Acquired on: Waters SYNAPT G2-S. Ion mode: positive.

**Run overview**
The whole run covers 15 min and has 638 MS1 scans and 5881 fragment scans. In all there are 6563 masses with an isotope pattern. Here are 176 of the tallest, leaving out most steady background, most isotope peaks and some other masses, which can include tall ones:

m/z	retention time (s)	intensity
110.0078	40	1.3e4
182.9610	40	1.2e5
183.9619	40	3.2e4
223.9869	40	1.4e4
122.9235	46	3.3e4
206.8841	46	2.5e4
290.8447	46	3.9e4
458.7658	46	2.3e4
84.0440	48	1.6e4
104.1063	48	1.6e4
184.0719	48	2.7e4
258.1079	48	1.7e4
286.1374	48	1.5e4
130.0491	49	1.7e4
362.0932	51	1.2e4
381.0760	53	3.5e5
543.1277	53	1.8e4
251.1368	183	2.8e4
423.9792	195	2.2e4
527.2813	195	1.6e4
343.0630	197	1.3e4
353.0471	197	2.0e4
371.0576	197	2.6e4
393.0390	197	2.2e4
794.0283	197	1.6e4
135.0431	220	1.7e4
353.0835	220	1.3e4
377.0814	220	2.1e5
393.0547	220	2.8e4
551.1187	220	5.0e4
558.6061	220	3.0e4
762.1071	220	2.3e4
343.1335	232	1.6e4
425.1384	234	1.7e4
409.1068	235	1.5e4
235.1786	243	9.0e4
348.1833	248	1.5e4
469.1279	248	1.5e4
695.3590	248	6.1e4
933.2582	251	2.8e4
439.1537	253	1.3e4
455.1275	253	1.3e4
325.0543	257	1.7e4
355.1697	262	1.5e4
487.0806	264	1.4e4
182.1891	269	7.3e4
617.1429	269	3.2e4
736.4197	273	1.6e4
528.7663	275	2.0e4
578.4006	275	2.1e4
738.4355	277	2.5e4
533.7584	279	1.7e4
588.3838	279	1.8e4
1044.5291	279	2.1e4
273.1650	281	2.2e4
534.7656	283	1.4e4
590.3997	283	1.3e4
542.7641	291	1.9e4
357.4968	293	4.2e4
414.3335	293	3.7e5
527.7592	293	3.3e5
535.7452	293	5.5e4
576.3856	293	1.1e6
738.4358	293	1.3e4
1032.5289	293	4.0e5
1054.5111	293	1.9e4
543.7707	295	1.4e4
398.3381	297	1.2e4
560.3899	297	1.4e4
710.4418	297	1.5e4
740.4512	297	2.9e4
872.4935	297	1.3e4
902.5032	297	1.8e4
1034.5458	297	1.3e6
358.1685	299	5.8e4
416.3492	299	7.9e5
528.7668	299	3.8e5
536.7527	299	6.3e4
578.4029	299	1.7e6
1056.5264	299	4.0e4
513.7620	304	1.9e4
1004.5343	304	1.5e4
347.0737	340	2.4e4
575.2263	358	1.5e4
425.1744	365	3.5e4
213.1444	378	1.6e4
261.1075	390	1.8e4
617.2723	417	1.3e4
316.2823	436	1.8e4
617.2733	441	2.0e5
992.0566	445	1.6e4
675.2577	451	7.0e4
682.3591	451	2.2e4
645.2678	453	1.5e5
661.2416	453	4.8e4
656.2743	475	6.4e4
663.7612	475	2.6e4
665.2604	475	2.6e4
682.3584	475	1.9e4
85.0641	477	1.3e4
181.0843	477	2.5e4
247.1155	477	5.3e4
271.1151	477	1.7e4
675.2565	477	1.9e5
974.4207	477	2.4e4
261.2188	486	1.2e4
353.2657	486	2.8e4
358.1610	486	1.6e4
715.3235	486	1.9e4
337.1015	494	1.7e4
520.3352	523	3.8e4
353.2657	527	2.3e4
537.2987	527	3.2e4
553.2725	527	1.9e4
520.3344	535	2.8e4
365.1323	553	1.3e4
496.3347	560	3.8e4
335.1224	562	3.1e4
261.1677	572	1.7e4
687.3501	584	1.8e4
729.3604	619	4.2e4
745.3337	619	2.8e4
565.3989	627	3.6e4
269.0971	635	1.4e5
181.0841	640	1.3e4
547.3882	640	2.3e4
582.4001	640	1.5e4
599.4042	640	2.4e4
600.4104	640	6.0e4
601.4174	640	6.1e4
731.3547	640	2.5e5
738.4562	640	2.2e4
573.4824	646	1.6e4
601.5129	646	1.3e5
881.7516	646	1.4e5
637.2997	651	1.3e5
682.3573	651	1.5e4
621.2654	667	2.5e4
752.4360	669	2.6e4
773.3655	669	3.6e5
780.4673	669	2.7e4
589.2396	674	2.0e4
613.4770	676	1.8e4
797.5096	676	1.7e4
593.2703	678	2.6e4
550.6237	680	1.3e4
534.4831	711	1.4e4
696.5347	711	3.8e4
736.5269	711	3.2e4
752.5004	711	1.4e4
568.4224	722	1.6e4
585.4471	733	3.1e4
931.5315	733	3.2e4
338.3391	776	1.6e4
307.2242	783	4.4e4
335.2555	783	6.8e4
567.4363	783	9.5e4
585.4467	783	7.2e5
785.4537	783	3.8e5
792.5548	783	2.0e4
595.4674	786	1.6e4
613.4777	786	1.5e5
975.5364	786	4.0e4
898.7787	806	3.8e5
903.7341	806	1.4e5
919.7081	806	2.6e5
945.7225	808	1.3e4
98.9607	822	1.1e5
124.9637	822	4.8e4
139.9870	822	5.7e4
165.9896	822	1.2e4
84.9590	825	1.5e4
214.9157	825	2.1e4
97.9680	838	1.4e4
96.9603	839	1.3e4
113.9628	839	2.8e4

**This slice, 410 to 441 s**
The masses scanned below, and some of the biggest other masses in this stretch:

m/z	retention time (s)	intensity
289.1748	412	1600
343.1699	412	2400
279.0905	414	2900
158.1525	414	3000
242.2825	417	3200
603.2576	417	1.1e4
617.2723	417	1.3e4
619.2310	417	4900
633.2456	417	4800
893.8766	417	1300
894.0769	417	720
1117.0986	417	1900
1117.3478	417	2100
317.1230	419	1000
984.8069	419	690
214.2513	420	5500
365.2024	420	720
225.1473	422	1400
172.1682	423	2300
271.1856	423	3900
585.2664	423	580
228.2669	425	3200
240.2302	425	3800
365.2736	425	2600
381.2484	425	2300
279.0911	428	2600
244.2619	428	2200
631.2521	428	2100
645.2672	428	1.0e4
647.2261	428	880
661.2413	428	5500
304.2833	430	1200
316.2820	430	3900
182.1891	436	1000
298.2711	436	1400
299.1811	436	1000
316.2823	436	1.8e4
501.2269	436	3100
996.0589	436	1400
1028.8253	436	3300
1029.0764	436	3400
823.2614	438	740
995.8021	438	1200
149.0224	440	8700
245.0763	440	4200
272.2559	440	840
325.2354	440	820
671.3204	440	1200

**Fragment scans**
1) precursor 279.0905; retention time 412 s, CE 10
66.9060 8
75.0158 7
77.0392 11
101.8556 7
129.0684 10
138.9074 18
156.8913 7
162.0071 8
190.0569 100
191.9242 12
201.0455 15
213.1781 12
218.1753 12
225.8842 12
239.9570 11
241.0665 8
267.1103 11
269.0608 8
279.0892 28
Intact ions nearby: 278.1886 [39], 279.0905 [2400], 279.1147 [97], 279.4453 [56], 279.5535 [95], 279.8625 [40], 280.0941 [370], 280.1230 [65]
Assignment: Ion formula C18H16OP+; adduct and structure open. This scan alone may not settle the call. Some main peaks are unassigned, so the spectrum may be mixed.

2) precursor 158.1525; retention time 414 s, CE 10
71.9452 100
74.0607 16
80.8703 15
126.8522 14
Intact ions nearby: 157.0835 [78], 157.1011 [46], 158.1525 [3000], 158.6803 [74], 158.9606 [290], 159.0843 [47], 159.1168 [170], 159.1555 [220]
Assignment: Ion formula probably C9H20NO+. Some main peaks are unassigned, so the spectrum may be mixed.

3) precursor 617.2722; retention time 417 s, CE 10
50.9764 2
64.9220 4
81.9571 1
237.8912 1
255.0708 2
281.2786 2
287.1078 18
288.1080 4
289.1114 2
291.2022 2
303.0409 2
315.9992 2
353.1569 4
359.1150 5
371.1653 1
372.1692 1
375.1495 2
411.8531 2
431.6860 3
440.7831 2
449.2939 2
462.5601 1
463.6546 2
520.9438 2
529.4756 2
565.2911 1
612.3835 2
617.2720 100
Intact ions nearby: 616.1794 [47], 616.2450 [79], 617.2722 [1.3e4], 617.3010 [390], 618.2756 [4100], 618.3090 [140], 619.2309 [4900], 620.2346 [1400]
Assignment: Ion formula probably C27H46NaO14+. Class: Saccharolipids.
Assigned peaks: 255.0708 = C8H15O9+ | 287.1078 = C11H20NaO7+ | 359.1150 = C12H23O12+ | 371.1653 = C16H28NaO8+ | 375.1495 = C13H27O12+ | 617.2720 = precursor
Candidates for C27H46O14 [M+Na]+, with the chance of each: CCC(C)C(=O)OC1C(O)C(OC2(CO)OC(CO)C(O)C2OC(=O)CC(C)C)OC(CO)C1OC(=O)CC(C)C (0.07) | CC(C)CC(=O)OC1C(O)C(CO)OC(OC2(CO)OC(CO)C(OC(=O)CC(C)C)C2OC(=O)CC(C)C)C1O (0.07) | none of these (0.86)

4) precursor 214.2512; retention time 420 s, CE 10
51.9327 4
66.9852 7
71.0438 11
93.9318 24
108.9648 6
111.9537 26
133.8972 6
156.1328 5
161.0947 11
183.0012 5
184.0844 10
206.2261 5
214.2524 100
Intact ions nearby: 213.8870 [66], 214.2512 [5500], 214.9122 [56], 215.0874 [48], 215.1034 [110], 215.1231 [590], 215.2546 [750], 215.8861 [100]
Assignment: Ion formula probably C14H32N+.

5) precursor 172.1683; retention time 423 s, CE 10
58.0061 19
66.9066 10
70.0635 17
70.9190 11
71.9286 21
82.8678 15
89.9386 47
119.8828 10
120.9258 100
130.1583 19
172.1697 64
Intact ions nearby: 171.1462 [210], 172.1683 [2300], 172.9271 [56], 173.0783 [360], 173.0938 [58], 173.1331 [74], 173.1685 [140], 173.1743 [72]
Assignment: Ion formula probably C10H22NO+. Some main peaks are unassigned, so the spectrum may be mixed.

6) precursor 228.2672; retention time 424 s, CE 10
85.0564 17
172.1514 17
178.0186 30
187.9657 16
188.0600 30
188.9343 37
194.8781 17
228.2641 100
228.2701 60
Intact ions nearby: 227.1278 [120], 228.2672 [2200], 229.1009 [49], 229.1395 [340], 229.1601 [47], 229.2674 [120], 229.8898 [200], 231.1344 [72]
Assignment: Ion formula probably C15H34N+. Some main peaks are unassigned, so the spectrum may be mixed.

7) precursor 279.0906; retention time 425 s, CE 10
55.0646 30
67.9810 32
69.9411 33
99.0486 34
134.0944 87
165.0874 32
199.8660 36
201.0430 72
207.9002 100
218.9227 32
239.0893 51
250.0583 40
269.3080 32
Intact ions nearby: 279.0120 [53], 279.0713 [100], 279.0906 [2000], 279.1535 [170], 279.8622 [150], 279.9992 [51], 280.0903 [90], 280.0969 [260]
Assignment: Ion formula C18H16OP+; adduct and structure open. This scan alone may not settle the call. Some main peaks are unassigned, so the spectrum may be mixed.

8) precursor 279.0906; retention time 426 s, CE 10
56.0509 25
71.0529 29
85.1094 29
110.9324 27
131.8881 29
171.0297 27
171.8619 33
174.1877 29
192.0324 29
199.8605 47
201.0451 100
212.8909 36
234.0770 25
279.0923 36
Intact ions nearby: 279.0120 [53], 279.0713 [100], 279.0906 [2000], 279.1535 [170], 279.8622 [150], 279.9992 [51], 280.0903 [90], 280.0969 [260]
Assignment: [M+H]+ of C18H15OP, probably Triphenylphosphine oxide, O=P(c1ccccc1)(c1ccccc1)c1ccccc1. Some main peaks are unassigned, so the spectrum may be mixed.

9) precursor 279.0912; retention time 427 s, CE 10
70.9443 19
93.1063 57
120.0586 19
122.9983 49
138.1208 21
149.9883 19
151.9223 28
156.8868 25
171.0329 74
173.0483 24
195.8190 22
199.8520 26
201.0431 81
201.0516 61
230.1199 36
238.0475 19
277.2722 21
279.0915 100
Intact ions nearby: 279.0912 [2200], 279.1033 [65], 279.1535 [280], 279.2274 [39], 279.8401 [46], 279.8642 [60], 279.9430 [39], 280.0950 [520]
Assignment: Ion formula C18H16OP+; adduct and structure open. Some main peaks are unassigned, so the spectrum may be mixed.

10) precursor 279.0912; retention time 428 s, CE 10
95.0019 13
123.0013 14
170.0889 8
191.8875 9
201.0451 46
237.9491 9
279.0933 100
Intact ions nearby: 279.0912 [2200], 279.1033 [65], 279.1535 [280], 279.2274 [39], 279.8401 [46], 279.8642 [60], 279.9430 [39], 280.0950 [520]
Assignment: Tentatively Triphenylphosphine oxide, O=P(c1ccccc1)(c1ccccc1)c1ccccc1 (C18H15OP, [M+H]+).

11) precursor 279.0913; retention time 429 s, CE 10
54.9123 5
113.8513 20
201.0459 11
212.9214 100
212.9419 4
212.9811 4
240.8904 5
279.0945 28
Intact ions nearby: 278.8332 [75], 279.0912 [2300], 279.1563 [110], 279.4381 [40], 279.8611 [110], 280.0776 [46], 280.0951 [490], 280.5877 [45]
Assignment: Ion formula C18H16OP+; adduct and structure open. This scan alone may not settle the call. Some main peaks are unassigned, so the spectrum may be mixed.

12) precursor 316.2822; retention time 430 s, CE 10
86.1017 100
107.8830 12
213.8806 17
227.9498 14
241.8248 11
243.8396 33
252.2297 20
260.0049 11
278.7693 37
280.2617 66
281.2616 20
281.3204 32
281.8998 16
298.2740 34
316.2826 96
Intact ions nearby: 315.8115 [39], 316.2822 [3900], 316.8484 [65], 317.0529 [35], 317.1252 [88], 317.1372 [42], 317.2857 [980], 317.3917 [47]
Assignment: Ion formula probably C18H38NO3+. This scan alone may not settle the call. Some main peaks are unassigned, so the spectrum may be mixed.

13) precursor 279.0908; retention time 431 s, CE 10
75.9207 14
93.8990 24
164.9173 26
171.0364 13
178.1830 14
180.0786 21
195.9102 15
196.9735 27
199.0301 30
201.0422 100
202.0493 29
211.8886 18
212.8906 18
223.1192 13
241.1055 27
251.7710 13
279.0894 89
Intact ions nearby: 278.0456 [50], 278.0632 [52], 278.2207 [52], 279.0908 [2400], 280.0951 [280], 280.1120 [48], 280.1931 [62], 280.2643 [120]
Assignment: Ion formula probably C18H16OP+. Some main peaks are unassigned, so the spectrum may be mixed.

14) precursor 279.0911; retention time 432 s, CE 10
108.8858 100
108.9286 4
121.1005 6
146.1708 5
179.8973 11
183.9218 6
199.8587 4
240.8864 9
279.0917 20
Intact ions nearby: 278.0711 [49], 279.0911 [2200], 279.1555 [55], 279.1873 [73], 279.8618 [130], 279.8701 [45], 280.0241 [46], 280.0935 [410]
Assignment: Ion formula probably C18H16OP+. This scan alone may not settle the call. Some main peaks are unassigned, so the spectrum may be mixed.

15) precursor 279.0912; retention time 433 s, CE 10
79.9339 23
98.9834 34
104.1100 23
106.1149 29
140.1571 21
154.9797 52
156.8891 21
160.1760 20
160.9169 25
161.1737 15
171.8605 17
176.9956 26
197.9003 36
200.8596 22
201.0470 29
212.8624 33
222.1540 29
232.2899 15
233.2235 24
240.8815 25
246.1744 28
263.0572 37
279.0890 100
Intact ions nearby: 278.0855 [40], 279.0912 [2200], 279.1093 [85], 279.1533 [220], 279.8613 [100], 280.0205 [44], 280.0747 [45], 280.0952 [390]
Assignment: Ion formula C18H16OP+; adduct and structure open. This scan alone may not settle the call. Some main peaks are unassigned, so the spectrum may be mixed.

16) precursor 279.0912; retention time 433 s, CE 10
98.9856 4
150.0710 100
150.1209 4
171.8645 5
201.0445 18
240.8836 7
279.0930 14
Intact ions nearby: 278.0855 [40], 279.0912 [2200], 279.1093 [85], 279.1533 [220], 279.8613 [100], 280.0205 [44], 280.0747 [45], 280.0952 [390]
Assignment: Ion formula C18H16OP+; adduct and structure open. This scan alone may not settle the call. Some main peaks are unassigned, so the spectrum may be mixed.

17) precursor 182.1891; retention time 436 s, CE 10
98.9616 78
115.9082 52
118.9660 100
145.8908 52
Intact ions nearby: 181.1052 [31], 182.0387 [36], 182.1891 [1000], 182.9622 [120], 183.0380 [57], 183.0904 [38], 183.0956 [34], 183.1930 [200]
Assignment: Ion formula probably C12H24N+. Some main peaks are unassigned, so the spectrum may be mixed.

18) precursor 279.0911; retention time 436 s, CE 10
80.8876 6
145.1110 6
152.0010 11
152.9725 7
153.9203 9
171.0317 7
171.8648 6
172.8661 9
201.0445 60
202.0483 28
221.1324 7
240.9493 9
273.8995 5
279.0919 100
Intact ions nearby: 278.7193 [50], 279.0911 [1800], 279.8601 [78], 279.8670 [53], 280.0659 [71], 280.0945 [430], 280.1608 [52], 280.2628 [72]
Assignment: Tentatively Triphenylphosphine oxide, O=P(c1ccccc1)(c1ccccc1)c1ccccc1 (C18H15OP, [M+H]+).

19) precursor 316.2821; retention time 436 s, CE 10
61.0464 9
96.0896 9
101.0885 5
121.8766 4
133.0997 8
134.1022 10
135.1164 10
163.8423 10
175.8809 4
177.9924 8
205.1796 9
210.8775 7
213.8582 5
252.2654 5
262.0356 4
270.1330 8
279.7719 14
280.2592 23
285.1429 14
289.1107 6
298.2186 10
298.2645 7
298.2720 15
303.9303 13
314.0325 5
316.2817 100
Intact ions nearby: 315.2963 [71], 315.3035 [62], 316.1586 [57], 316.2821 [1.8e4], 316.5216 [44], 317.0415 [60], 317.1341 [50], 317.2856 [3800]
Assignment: Ion formula probably C18H38NO3+.

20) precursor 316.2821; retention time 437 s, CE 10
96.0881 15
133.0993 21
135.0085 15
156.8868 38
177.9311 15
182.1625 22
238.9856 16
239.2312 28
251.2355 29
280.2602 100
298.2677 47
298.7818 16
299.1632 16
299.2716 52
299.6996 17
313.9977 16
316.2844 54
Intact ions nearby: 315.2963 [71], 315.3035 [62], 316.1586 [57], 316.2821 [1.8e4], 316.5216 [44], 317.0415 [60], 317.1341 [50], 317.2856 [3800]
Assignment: Ion formula probably C18H38NO3+. Some main peaks are unassigned, so the spectrum may be mixed.

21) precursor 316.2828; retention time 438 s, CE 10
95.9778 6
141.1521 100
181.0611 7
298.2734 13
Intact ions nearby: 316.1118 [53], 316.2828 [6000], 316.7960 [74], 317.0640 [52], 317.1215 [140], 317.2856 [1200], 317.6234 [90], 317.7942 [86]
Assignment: Ion formula probably C18H38NO3+.

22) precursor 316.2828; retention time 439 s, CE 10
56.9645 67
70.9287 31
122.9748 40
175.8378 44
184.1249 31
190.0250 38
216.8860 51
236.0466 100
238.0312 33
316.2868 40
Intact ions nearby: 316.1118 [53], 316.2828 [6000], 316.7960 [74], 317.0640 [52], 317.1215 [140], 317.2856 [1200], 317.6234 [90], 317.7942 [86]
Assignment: Ion formula probably C18H38NO3+. This scan alone may not settle the call. Some main peaks are unassigned, so the spectrum may be mixed.

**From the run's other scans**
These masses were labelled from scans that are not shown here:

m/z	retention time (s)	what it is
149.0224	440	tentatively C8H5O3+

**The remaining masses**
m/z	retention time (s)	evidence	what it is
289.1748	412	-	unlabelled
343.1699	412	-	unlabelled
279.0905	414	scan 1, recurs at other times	probably C18H16OP+ (the spectrum may be mixed) (perhaps background, or a peak's tail)
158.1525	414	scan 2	tentatively C9H20NO+ (the spectrum may be mixed)
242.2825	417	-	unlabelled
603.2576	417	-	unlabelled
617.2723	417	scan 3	tentatively C27H46NaO14+
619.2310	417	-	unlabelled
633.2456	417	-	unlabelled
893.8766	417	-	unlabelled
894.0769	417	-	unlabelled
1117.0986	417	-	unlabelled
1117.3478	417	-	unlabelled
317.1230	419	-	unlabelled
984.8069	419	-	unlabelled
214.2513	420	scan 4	tentatively C14H32N+
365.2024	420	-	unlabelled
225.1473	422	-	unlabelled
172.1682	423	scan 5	tentatively C10H22NO+ (the spectrum may be mixed)
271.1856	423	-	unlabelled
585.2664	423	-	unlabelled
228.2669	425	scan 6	tentatively C15H34N+ (the spectrum may be mixed)
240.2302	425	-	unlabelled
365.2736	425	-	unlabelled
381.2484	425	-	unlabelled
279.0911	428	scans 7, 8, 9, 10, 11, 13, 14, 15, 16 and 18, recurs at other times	likely Triphenylphosphine oxide, C18H15OP [M+H]+ (the spectrum may be mixed), usually a lab contaminant (perhaps background, or a peak's tail)
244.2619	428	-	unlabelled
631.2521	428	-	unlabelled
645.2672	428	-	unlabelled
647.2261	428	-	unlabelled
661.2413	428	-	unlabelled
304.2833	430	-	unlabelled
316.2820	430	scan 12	tentatively C18H38NO3+ (the spectrum may be mixed)
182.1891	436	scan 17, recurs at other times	tentatively C12H24N+ (the spectrum may be mixed) (perhaps background, or a peak's tail)
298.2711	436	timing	probably an in-source fragment of the molecule that gives 316.2823 (tentatively C18H38NO3+)
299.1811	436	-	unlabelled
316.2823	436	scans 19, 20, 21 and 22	tentatively C18H38NO3+
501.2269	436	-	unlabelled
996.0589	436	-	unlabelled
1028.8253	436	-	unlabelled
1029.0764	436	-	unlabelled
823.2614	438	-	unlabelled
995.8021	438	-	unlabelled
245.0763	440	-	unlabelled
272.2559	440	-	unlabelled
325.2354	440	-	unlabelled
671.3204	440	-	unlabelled